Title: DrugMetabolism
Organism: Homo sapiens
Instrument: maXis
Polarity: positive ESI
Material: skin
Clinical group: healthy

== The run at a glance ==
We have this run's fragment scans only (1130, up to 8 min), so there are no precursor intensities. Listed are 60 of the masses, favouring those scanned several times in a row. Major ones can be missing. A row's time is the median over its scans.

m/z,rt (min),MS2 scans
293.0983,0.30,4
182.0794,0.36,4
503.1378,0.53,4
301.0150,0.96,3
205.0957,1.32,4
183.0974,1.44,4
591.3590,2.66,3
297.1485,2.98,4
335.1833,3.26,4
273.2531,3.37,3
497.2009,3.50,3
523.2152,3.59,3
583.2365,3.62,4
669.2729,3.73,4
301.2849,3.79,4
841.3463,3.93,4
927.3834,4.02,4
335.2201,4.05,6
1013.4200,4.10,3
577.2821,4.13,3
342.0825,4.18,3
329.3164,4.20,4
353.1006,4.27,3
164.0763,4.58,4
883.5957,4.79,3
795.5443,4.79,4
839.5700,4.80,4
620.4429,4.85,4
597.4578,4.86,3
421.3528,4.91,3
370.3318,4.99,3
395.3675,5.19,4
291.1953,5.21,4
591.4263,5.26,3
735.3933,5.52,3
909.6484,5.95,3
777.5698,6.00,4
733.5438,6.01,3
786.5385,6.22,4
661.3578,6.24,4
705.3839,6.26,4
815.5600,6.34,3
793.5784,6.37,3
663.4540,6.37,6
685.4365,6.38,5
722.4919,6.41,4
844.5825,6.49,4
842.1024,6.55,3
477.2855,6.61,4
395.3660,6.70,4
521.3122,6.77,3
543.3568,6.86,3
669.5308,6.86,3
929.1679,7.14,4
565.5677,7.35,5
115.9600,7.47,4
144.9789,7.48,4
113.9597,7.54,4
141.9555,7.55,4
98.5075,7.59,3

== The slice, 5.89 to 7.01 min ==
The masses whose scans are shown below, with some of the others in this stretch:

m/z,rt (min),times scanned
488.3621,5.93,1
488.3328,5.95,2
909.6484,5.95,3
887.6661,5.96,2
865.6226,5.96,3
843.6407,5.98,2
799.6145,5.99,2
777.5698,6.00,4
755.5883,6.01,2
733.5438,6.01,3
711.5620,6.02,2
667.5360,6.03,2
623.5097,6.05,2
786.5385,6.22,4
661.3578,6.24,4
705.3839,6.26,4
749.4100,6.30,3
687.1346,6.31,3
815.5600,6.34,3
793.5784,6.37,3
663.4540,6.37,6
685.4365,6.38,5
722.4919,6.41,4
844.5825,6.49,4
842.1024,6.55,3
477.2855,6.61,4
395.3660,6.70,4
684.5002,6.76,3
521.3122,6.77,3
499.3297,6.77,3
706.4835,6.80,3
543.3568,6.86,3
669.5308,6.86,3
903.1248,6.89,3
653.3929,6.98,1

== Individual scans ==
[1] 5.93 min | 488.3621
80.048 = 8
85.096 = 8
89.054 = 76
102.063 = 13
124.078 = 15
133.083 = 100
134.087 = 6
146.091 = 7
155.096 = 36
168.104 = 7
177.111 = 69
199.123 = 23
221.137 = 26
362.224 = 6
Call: Ion formula probably C26H50NO7+. This spectrum alone may not be enough to confirm it.

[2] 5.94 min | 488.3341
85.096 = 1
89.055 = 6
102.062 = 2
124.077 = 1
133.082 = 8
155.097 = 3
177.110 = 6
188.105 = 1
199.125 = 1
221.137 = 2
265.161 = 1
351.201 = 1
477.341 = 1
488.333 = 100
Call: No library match. Formula: undetermined.

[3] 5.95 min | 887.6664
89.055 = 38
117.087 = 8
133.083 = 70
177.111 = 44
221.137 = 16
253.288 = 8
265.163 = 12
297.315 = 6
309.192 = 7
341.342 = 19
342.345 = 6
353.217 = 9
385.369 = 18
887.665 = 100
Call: Ion formula probably C46H95O15+. (p = 0.54).
Peaks: 177.111 C8H17O4+; 221.137 C10H21O5+; 253.288 C18H37+; 265.163 C12H25O6+; 297.315 C20H41O+; 309.192 C14H29O7+; 341.342 C22H45O2+; 353.217 C16H33O8+; 385.369 C24H49O3+; 887.665 C46H95O15+ (precursor)

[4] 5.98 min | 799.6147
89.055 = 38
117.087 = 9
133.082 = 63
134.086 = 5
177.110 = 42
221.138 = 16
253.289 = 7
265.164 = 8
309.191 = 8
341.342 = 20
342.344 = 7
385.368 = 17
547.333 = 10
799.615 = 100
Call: Ion formula probably C42H87O13+. (p = 0.56).
Structure candidates for C42H86O13 [M+H]+, most likely first: CCCCCCCCCCCCCCCCCCOCCOCCOCCOCCOCCOCCOCCOCCOCCOCCOCCOCCO (38%); other (62%)
Peaks: 177.110 C8H17O4+; 221.138 C10H21O5+; 253.289 C18H37+; 265.164 C12H25O6+; 309.191 C14H29O7+; 341.342 C22H45O2+; 385.368 C24H49O3+; 547.333 C24H51O13+; 799.615 C42H87O13+ (precursor)

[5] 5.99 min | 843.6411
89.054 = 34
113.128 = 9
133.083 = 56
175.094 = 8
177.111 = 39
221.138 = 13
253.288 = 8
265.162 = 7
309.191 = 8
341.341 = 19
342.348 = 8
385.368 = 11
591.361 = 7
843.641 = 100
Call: Ion formula probably C44H91O14+. (p = 0.78).
Peaks: 175.094 C8H15O4+; 177.111 C8H17O4+; 221.138 C10H21O5+; 253.288 C18H37+; 265.162 C12H25O6+; 309.191 C14H29O7+; 341.341 C22H45O2+; 385.368 C24H49O3+; 591.361 C26H55O14+; 843.641 C44H91O14+ (precursor)

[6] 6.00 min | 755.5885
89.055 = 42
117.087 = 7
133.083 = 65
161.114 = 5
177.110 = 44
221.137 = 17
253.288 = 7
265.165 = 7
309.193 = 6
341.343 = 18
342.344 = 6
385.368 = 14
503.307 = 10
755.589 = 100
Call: The ion is C40H83O12+. (p = 0.97). Class: Organooxygen compounds.
Peaks: 177.110 C8H17O4+; 221.137 C10H21O5+; 253.288 C18H37+; 265.165 C12H25O6+; 341.343 C22H45O2+; 385.368 C24H49O3+; 503.307 C22H47O12+; 755.589 C40H83O12+ (precursor)

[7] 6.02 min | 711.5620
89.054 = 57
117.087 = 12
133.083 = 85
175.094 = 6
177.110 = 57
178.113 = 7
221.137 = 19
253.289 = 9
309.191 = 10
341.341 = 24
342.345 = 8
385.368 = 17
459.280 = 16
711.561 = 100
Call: C38H79O11+; most likely C38H78O11 as [M+H]+. No structure assigned.

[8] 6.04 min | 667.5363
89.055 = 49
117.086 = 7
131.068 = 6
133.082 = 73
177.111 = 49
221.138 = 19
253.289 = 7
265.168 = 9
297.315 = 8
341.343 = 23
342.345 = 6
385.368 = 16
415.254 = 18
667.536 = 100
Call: Ion formula probably C36H75O10+. (p = 0.83).
Peaks: 253.289 C18H37+; 297.315 C20H41O+; 341.343 C22H45O2+; 385.368 C24H49O3+; 415.254 C18H39O10+; 667.536 C36H75O10+ (precursor)

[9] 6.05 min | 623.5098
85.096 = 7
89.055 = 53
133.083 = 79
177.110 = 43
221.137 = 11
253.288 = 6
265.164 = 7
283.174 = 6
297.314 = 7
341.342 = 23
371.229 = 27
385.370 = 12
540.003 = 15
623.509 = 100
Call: C34H71O9+; most likely C34H70O9 as [M+H]+. No structure assigned.

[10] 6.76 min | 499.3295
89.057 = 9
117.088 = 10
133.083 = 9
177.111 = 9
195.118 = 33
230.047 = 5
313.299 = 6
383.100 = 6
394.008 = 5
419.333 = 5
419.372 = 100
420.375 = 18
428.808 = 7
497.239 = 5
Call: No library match. Ranked ion formulas (unconfirmed): C24H53O6P2+, score 0.13. Precursor loses SO3 to 419.372.

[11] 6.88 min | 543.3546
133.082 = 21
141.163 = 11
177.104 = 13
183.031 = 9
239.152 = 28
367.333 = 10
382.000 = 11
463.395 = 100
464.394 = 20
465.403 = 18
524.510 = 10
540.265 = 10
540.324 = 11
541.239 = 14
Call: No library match. Formula: undetermined. Precursor loses SO3 to 463.395. Small ions: 141.163 C10H21+.

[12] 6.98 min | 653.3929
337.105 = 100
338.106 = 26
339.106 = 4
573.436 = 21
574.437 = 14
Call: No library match. Ranked ion formulas (unconfirmed): C32H63O9P2+, score 0.14. Precursor loses SO3 to 573.436.

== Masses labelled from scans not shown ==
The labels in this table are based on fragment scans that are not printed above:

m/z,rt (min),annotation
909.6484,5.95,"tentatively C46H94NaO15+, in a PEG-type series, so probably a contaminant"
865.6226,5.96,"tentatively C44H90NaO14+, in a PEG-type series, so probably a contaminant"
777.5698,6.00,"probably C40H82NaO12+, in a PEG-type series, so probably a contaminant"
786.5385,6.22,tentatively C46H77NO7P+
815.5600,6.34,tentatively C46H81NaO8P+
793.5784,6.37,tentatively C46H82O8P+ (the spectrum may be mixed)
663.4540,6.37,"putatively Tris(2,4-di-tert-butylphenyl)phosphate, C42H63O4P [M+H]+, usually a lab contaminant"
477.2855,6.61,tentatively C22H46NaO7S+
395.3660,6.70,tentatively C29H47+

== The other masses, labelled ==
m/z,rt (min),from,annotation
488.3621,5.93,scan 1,"tentatively C26H50NO7+, in a PEG-type series, so probably a contaminant"
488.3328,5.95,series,"likely an ethoxylated polymer, one of a series 44.026 Da apart in neutral mass"
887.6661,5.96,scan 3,"tentatively C46H95O15+, in a PEG-type series, so probably a contaminant"
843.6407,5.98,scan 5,"tentatively C44H91O14+, in a PEG-type series, so probably a contaminant"
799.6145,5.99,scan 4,"tentatively C42H87O13+, in a PEG-type series, so probably a contaminant"
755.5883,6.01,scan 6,"C40H83O12+, in a PEG-type series, so probably a contaminant"
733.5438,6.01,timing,"probably [M+Na]+ of the molecule that gives 711.5620 (C38H78O11), in a PEG-type series, so probably a contaminant"
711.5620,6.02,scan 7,"probably C38H78O11 [M+H]+, in a PEG-type series, so probably a contaminant"
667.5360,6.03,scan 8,"tentatively C36H75O10+, in a PEG-type series, so probably a contaminant"
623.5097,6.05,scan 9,"probably C34H70O9 [M+H]+, in a PEG-type series, so probably a contaminant"
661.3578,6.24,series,"likely an ethoxylated polymer, one of a series 44.026 Da apart in neutral mass"
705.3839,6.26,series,"likely an ethoxylated polymer, one of a series 44.026 Da apart in neutral mass"
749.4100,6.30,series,"likely an ethoxylated polymer, one of a series 44.026 Da apart in neutral mass"
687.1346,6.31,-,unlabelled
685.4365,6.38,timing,"probably [M+Na]+ of the molecule that gives 663.4540 (putatively Tris(2,4-di-tert-butylphenyl)phosphate), usually a lab contaminant"
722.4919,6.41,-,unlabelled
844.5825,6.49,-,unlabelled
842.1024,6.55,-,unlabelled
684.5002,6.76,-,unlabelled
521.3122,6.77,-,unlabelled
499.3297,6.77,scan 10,unlabelled
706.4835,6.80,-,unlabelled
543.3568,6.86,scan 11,unlabelled
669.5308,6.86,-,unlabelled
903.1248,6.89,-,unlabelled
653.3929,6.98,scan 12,unlabelled

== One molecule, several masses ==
- At 6.02 min, 2 masses probably come from one molecule, C38H78O11, in a PEG-type series, so probably a contaminant: 711.5620 [M+H]+ and 733.5438 [M+Na]+.
- At 6.37 min, 2 masses probably come from one molecule, putatively Tris(2,4-di-tert-butylphenyl)phosphate (C42H63O4P), usually a lab contaminant: 663.4540 [M+H]+ and 685.4365 [M+Na]+.